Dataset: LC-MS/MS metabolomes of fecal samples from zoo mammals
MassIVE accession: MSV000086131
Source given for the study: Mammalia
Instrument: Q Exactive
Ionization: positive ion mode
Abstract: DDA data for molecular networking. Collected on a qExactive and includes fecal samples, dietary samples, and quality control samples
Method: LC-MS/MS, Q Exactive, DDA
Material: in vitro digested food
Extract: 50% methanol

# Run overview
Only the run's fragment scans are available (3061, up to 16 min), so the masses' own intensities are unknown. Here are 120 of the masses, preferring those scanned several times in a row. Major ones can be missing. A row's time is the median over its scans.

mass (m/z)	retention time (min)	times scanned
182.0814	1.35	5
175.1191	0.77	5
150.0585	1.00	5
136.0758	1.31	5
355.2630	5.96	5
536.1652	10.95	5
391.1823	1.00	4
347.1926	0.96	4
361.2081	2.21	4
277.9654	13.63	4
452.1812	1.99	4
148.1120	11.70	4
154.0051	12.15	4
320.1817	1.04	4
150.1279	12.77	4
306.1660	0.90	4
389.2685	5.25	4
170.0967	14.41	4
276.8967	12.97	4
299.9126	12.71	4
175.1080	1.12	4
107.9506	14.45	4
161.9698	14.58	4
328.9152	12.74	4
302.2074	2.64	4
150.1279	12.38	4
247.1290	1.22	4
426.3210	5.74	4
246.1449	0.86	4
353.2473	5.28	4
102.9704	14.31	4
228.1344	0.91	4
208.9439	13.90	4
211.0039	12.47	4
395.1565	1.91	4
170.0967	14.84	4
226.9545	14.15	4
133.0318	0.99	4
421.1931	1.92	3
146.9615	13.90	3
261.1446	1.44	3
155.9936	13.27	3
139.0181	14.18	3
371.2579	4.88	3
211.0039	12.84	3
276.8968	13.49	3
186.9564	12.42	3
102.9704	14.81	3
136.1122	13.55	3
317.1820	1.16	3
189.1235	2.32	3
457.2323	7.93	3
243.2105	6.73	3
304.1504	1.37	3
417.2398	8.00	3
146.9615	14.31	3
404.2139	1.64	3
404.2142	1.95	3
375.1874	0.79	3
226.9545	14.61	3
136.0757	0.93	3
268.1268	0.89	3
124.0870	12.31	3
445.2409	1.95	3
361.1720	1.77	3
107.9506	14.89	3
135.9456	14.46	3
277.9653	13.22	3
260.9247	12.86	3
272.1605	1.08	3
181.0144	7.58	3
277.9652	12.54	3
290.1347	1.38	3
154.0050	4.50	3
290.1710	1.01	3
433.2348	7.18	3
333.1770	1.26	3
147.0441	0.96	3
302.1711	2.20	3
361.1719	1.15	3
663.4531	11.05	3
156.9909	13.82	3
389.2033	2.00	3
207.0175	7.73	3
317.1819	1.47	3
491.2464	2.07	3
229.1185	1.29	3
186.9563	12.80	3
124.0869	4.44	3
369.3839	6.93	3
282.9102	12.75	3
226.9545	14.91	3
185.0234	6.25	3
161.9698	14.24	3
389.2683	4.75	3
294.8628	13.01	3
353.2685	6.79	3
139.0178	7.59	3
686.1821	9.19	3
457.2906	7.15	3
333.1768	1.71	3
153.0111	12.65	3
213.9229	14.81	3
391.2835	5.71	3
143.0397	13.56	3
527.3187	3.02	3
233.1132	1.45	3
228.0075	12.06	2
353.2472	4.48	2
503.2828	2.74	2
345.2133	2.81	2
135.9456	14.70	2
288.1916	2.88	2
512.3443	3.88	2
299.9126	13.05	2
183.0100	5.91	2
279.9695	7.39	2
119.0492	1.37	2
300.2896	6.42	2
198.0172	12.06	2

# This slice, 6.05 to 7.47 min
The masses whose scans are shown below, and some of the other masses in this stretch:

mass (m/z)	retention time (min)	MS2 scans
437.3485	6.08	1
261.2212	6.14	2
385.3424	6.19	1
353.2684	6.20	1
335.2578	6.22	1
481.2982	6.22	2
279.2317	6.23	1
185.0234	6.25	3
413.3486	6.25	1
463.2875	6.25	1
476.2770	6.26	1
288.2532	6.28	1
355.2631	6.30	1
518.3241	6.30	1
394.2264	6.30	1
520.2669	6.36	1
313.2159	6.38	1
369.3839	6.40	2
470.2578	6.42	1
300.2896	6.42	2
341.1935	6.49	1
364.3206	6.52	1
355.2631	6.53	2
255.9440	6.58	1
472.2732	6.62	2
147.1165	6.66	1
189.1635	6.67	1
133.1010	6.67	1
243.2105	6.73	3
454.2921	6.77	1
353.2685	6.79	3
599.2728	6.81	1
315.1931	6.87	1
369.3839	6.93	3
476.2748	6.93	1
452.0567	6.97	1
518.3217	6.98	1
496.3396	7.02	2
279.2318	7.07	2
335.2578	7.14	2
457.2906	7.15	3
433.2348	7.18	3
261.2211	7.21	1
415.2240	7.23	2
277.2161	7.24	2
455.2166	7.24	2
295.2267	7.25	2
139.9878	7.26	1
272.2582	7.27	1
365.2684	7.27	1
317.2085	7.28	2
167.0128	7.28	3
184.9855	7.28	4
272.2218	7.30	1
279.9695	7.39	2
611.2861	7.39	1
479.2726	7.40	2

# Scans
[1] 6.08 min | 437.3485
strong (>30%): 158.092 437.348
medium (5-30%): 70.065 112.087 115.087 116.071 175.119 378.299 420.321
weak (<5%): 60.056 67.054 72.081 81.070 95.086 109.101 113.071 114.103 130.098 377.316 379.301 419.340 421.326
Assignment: C24H45N4O3+; most likely C24H44N4O3 as [M+H]+. No structure assigned. Class: Carboxylic acids and derivatives.
Fragment ions: m/z 437.348 C24H45N4O3+ (precursor); m/z 420.321 C24H42N3O3+ loss of NH3; m/z 378.299 C23H40NO3+ loss of CH5N3; m/z 377.316 C23H41N2O2+ loss of CH4N2O; m/z 175.119 C6H15N4O2+; m/z 158.092 C6H12N3O2+; m/z 130.098 C5H12N3O+; m/z 116.071 C5H10NO2+; m/z 115.087 C5H11N2O+; m/z 114.103 C5H12N3+; m/z 113.071 C5H9N2O+; m/z 112.087 C5H10N3+; m/z 95.086 C7H11+; m/z 81.070 C6H9+; m/z 70.065 C4H8N+; m/z 67.054 C5H7+

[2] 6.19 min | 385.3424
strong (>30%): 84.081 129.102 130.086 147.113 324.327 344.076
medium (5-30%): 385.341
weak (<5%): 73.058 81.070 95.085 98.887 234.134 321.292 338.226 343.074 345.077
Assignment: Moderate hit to Lys-C16:0, CCCCCCCCCCCCCCCC(=O)NC(CCCCN)C(=O)O; C22H44N2O3 as [M+H]+. The formula is firmer than the structure. The spectrum does not separate it from CCCCCCCCCCCCCCCC(=O)NCCCCC(N)C(=O)O. (Organic acids and derivatives / Carboxylic acids and derivatives).
Fragment ions: m/z 385.341 C22H45N2O3+ (precursor); m/z 147.113 C6H15N2O2+; m/z 130.086 C6H12NO2+; m/z 129.102 C6H13N2O+; m/z 95.085 C7H11+; m/z 84.081 C5H10N+; m/z 81.070 C6H9+

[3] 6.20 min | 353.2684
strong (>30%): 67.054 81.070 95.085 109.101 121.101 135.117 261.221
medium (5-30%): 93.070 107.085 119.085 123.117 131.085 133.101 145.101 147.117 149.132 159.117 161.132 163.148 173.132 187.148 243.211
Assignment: [M+H]+ of MG 18:3, C21H36O4.
Fragment ions: m/z 261.221 C18H29O+ loss of C3H8O3; m/z 243.211 C18H27+; m/z 187.148 C14H19+; m/z 173.132 C13H17+; m/z 163.148 C12H19+; m/z 161.132 C12H17+; m/z 159.117 C12H15+; m/z 149.132 C11H17+; m/z 147.117 C11H15+; m/z 145.101 C11H13+; m/z 135.117 C10H15+; m/z 133.101 C10H13+; m/z 131.085 C10H11+; m/z 123.117 C9H15+; m/z 121.101 C9H13+; m/z 119.085 C9H11+; m/z 109.101 C8H13+; m/z 107.085 C8H11+; m/z 95.085 C7H11+; m/z 93.070 C7H9+; m/z 81.070 C6H9+; m/z 67.054 C5H7+

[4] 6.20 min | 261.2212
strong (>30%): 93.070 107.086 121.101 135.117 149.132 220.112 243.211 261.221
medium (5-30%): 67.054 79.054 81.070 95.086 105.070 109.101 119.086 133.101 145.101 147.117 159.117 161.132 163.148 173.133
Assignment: Composition C18H29O+; not identified further.
Fragment ions: m/z 261.221 C18H29O+ (precursor); m/z 243.211 C18H27+ loss of H2O; m/z 173.133 C13H17+ loss of C5H12O; m/z 163.148 C12H19+ loss of C6H10O; m/z 161.132 C12H17+; m/z 159.117 C12H15+; m/z 149.132 C11H17+; m/z 147.117 C11H15+; m/z 145.101 C11H13+; m/z 135.117 C10H15+; m/z 133.101 C10H13+; m/z 121.101 C9H13+; m/z 119.086 C9H11+; m/z 109.101 C8H13+; m/z 107.086 C8H11+; m/z 105.070 C8H9+; m/z 95.086 C7H11+; m/z 93.070 C7H9+; m/z 81.070 C6H9+; m/z 79.054 C6H7+; m/z 67.054 C5H7+

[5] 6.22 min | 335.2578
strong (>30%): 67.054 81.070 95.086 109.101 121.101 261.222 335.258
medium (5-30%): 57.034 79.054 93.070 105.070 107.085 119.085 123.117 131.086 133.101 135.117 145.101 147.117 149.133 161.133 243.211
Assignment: Comes out with scan 3, and the two masses fit one molecule, C21H36O4, as [M+H]+ there and [M+H-H2O]+ here. So this ion is probably C21H35O3+.
Fragment ions: m/z 335.258 C21H35O3+ (precursor); m/z 261.222 C18H29O+ loss of C3H6O2; m/z 243.211 C18H27+ loss of C3H8O3; m/z 161.133 C12H17+; m/z 149.133 C11H17+; m/z 147.117 C11H15+; m/z 145.101 C11H13+; m/z 135.117 C10H15+; m/z 133.101 C10H13+; m/z 131.086 C10H11+; m/z 123.117 C9H15+; m/z 121.101 C9H13+; m/z 119.085 C9H11+; m/z 109.101 C8H13+; m/z 107.085 C8H11+; m/z 105.070 C8H9+; m/z 95.086 C7H11+; m/z 93.070 C7H9+; m/z 81.070 C6H9+; m/z 79.054 C6H7+; m/z 67.054 C5H7+; m/z 57.034 C3H5O+

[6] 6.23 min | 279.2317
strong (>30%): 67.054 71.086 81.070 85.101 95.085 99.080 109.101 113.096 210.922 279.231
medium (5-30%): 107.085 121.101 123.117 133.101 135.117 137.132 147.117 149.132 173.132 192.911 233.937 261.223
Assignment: Composition C18H31O2+; not identified further. Class: Fatty Acyls.
Fragment ions: m/z 279.231 C18H31O2+ (precursor); m/z 149.132 C11H17+; m/z 147.117 C11H15+; m/z 137.132 C10H17+; m/z 135.117 C10H15+; m/z 133.101 C10H13+; m/z 123.117 C9H15+; m/z 121.101 C9H13+; m/z 113.096 C7H13O+; m/z 109.101 C8H13+; m/z 107.085 C8H11+; m/z 99.080 C6H11O+; m/z 95.085 C7H11+; m/z 85.101 C6H13+; m/z 81.070 C6H9+; m/z 71.086 C5H11+; m/z 67.054 C5H7+

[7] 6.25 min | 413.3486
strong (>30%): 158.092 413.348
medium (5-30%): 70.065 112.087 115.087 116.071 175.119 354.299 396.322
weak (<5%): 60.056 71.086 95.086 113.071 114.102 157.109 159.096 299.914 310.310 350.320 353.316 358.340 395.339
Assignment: C22H44N4O3, seen as [M+H]+. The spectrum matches C16:0 N-Acyl Arginine, CCCCCCCCCCCCCCCC(=O)NC(CCCN=C(N)N)C(=O)O (MSI level 2). Chain, branch and double-bond positions are not determined.
Fragment ions: m/z 413.348 C22H45N4O3+ (precursor); m/z 396.322 C22H42N3O3+ loss of NH3; m/z 395.339 C22H43N4O2+ loss of H2O; m/z 353.316 C21H41N2O2+ loss of CH4N2O; m/z 310.310 C20H40NO+; m/z 175.119 C6H15N4O2+; m/z 158.092 C6H12N3O2+; m/z 157.109 C6H13N4O+; m/z 116.071 C5H10NO2+; m/z 115.087 C5H11N2O+; m/z 114.102 C5H12N3+; m/z 113.071 C5H9N2O+; m/z 112.087 C5H10N3+; m/z 95.086 C7H11+; m/z 71.086 C5H11+; m/z 70.065 C4H8N+

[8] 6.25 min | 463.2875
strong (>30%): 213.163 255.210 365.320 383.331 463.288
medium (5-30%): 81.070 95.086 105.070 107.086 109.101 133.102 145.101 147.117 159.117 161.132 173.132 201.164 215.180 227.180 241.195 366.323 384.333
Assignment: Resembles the [M+H-2H2O]+ spectrum of CARP toxin (CC(CCCC(CO)COS(=O)(=O)O)C1CCC2C3C(O)CC4CC(O)CCC4(C)C3CC(O)C12C, m/z 497.2931); the precursor differs by -H2O2. Ion formula C27H43O4S+. The formula is firmer than the structure.
Fragment ions: m/z 463.288 C27H43O4S+ (precursor); m/z 383.331 C27H43O+ loss of SO3; m/z 365.320 C27H41+ loss of H2O4S; m/z 255.210 C19H27+; m/z 241.195 C18H25+; m/z 227.180 C17H23+; m/z 215.180 C16H23+; m/z 213.163 C16H21+; m/z 201.164 C15H21+; m/z 173.132 C13H17+; m/z 161.132 C12H17+; m/z 159.117 C12H15+; m/z 147.117 C11H15+; m/z 145.101 C11H13+; m/z 133.102 C10H13+; m/z 109.101 C8H13+; m/z 107.086 C8H11+; m/z 105.070 C8H9+; m/z 95.086 C7H11+

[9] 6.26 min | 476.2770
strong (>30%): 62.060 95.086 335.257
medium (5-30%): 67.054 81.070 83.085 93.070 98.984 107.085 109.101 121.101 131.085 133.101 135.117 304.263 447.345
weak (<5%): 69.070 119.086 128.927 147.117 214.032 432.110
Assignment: Level 3: LPE 18:3 | C23H42NO7P | [M+H]+.
Fragment ions: m/z 335.257 C21H35O3+; m/z 304.263 C20H34NO+; m/z 147.117 C11H15+; m/z 135.117 C10H15+; m/z 133.101 C10H13+; m/z 131.085 C10H11+; m/z 121.101 C9H13+; m/z 119.086 C9H11+; m/z 109.101 C8H13+; m/z 107.085 C8H11+; m/z 98.984 H4O4P+; m/z 95.086 C7H11+; m/z 93.070 C7H9+; m/z 83.085 C6H11+; m/z 81.070 C6H9+; m/z 69.070 C5H9+; m/z 67.054 C5H7+; m/z 62.060 C2H8NO+

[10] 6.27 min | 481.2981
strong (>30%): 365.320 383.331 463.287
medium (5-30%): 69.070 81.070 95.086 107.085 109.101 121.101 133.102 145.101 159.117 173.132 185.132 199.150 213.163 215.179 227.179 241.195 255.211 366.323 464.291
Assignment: C27H45O5S+; most likely C27H48O7S as [M+H-2H2O]+. No structure assigned. Class: Steroids and steroid derivatives.
Fragment ions: m/z 463.287 C27H43O4S+ loss of H2O; m/z 383.331 C27H43O+ loss of H2O4S; m/z 255.211 C19H27+; m/z 241.195 C18H25+; m/z 227.179 C17H23+; m/z 215.179 C16H23+; m/z 213.163 C16H21+; m/z 185.132 C14H17+; m/z 173.132 C13H17+; m/z 159.117 C12H15+; m/z 145.101 C11H13+; m/z 133.102 C10H13+; m/z 121.101 C9H13+; m/z 109.101 C8H13+; m/z 107.085 C8H11+; m/z 95.086 C7H11+; m/z 81.070 C6H9+; m/z 69.070 C5H9+
Structure candidates for C27H48O7S [M+H-2H2O]+, most likely first: CC(CCCC(C)C1CCC2C3C(O)CC4CC(O)CCC4(C)C3CC(O)C12C)COS(=O)(=O)O (in silico) 0.10; none of these 0.90

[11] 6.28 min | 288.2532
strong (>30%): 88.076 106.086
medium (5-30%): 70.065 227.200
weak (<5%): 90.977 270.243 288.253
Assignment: Level 2: Lauryl diethanolamide | C16H33NO3 | [M+H]+ | C(C)CCCCCCCCCC(=O)N(CCO)CCO Chain isomers are possible. Belongs to Lipids and lipid-like molecules > Fatty Acyls.
Fragment ions: m/z 288.253 C16H34NO3+ (precursor); m/z 270.243 C16H32NO2+ loss of H2O; m/z 227.200 C14H27O2+ loss of C2H7NO; m/z 106.086 C4H12NO2+; m/z 88.076 C4H10NO+; m/z 70.065 C4H8N+

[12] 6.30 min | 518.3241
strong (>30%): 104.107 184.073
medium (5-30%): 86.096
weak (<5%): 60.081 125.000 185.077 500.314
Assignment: Fragments are those of a lysophosphatidylcholine. Mass fits LPC 18:3, C26H48NO7P, as [M+H]+.
Fragment ions: m/z 184.073 C5H15NO4P+; m/z 125.000 C2H6O4P+; m/z 104.107 C5H14NO+; m/z 86.096 C5H12N+

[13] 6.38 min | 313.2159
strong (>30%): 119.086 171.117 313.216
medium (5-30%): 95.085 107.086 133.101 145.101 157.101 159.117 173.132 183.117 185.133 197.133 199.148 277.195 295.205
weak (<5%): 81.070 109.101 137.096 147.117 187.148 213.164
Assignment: Best ion formula, uncertain: C21H29O2+.
Fragment ions: m/z 313.216 C21H29O2+ (precursor); m/z 295.205 C21H27O+ loss of H2O; m/z 277.195 C21H25+ loss of 2 H2O; m/z 213.164 C16H21+; m/z 199.148 C15H19+; m/z 197.133 C15H17+; m/z 187.148 C14H19+; m/z 185.133 C14H17+; m/z 183.117 C14H15+; m/z 173.132 C13H17+; m/z 171.117 C13H15+; m/z 159.117 C12H15+; m/z 157.101 C12H13+; m/z 147.117 C11H15+; m/z 145.101 C11H13+; m/z 137.096 C9H13O+; m/z 133.101 C10H13+; m/z 119.086 C9H11+; m/z 109.101 C8H13+; m/z 107.086 C8H11+; m/z 95.085 C7H11+; m/z 81.070 C6H9+

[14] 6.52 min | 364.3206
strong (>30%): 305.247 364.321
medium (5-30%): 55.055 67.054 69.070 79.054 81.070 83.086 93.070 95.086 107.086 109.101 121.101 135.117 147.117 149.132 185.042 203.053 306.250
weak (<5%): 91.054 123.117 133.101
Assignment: C23H42NO2+; most likely C23H42NO2 as [M]+. No structure assigned. Class: Organonitrogen compounds.
Fragment ions: m/z 364.321 C23H42NO2+ (precursor); m/z 305.247 C20H33O2+ loss of C3H9N; m/z 149.132 C11H17+; m/z 147.117 C11H15+; m/z 135.117 C10H15+; m/z 121.101 C9H13+; m/z 109.101 C8H13+; m/z 107.086 C8H11+; m/z 95.086 C7H11+; m/z 93.070 C7H9+; m/z 83.086 C6H11+; m/z 81.070 C6H9+; m/z 79.054 C6H7+; m/z 69.070 C5H9+; m/z 67.054 C5H7+; m/z 55.055 C4H7+

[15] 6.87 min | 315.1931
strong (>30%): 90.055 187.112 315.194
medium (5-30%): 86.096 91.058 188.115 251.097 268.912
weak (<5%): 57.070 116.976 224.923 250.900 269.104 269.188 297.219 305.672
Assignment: By mass alone: 90.055 C3H8NO2+, 86.096 C5H12N+. No confident formula. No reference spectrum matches.

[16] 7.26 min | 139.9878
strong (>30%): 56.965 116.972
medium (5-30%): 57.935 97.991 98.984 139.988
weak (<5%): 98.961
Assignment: Likely inorganic or metal-containing ion.

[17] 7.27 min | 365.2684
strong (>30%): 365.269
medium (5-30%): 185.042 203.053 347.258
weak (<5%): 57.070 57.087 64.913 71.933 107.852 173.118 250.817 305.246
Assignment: Composition C22H37O4+; not identified further. A better scan would help confirm this.

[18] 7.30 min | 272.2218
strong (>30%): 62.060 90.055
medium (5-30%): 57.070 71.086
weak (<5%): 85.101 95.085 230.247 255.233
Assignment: C15H30NO3+; most likely C15H29NO3 as [M+H]+. No structure assigned. Class: Carboxylic acids and derivatives.
Fragment ions: m/z 90.055 C3H8NO2+; m/z 85.101 C6H13+; m/z 71.086 C5H11+; m/z 62.060 C2H8NO+; m/z 57.070 C4H9+
Structure candidates for C15H29NO3 [M+H]+, most likely first: 2-(dodecanoylamino)propanoic acid, CCCCCCCCCCCC(=O)NC(C)C(=O)O 0.18; N-Dodecanoyl-N-methylglycine, CCCCCCCCCCCC(=O)N(C)CC(=O)O 0.12; none of these 0.70

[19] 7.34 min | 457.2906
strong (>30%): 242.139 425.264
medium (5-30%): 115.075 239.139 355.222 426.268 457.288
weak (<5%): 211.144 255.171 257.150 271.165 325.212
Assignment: Best ion formula, uncertain: C23H41N2O7+.
Fragment ions: m/z 457.288 C23H41N2O7+ (precursor); m/z 425.264 C22H37N2O6+ loss of CH4O; m/z 355.222 C18H31N2O5+; m/z 242.139 C12H20NO4+; m/z 239.139 C12H19N2O3+; m/z 115.075 C6H11O2+

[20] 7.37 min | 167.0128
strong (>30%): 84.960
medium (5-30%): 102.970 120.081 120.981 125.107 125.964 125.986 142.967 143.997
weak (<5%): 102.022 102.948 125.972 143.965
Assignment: Likely inorganic or metal-containing ion.

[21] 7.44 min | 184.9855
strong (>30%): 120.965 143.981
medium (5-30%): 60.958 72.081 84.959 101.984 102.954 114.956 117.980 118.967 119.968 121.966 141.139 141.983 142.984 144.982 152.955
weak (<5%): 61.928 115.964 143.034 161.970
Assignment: Likely inorganic or metal-containing ion.

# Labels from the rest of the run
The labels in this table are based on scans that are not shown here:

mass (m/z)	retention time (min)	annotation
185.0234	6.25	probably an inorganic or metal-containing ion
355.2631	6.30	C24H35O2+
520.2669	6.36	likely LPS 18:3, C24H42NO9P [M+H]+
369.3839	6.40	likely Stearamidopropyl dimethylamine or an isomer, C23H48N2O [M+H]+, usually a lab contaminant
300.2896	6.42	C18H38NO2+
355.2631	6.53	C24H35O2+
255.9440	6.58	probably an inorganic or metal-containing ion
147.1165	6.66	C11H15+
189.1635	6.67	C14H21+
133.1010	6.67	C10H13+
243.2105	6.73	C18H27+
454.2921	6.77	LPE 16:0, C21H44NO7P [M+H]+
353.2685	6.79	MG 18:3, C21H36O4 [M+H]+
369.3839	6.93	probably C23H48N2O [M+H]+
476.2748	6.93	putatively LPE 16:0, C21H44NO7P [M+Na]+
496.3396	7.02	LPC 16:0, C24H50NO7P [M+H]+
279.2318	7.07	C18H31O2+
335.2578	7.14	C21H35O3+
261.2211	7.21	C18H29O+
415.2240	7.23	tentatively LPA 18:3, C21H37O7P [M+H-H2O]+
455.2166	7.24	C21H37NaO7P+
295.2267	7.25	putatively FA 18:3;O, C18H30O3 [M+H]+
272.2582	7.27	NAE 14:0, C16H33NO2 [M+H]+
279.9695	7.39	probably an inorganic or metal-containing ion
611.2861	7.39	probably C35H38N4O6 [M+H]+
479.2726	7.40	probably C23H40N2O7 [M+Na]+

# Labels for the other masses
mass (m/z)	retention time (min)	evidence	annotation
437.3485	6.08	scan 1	probably C24H44N4O3 [M+H]+
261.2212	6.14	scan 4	C18H29O+
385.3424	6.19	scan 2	tentatively Lys-C16:0 or an isomer, C22H44N2O3 [M+H]+
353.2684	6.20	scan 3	MG 18:3, C21H36O4 [M+H]+
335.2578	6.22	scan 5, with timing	probably [M+H-H2O]+ of the molecule that gives 353.2684 (MG 18:3)
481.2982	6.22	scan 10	probably C27H48O7S [M+H-2H2O]+
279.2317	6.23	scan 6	C18H31O2+
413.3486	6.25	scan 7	putatively C16:0 N-Acyl Arginine or an isomer, C22H44N4O3 [M+H]+
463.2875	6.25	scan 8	C27H43O4S+
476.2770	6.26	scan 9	LPE 18:3, C23H42NO7P [M+H]+
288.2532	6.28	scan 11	putatively Lauryl diethanolamide or an isomer, C16H33NO3 [M+H]+, usually a lab contaminant
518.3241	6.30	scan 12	LPC 18:3, C26H48NO7P [M+H]+
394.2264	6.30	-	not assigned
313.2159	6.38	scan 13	tentatively C21H29O2+
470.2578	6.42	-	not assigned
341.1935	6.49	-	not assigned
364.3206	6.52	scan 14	probably C23H42NO2 [M]+
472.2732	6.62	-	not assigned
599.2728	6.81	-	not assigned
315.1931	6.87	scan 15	not assigned
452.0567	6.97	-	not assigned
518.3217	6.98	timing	probably [M+Na]+ of the molecule that gives 496.3396 (LPC 16:0)
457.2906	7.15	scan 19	tentatively C23H41N2O7+
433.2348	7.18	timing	probably [M+H]+ of the molecule that gives 415.2240 (tentatively LPA 18:3)
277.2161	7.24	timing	probably [M+H-H2O]+ of the molecule that gives 295.2267 (putatively FA 18:3;O)
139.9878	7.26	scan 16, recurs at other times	probably an inorganic or metal-containing ion (perhaps background, or a peak's tail)
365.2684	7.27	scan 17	probably C22H37O4+
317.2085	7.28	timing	probably [M+Na]+ of the molecule that gives 295.2267 (putatively FA 18:3;O)
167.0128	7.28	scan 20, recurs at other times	probably an inorganic or metal-containing ion (perhaps background, or a peak's tail)
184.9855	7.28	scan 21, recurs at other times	probably an inorganic or metal-containing ion (perhaps background, or a peak's tail)
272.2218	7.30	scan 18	probably C15H29NO3 [M+H]+

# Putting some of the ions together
- At 6.20 min, 2 masses probably come from one molecule, MG 18:3 (C21H36O4): 353.2684 [M+H]+ and 335.2578 [M+H-H2O]+.
- At 7.02 min, 2 masses probably come from one molecule, LPC 16:0 (C24H50NO7P): 496.3396 [M+H]+ and 518.3217 [M+Na]+.
- At 7.23 min, 2 masses probably come from one molecule, tentatively LPA 18:3 (C21H37O7P): 415.2240 [M+H-H2O]+ and 433.2348 [M+H]+.
- At 7.25 min, 3 masses probably come from one molecule, putatively FA 18:3;O (C18H30O3): 295.2267 [M+H]+, 317.2085 [M+Na]+ and 277.2161 [M+H-H2O]+.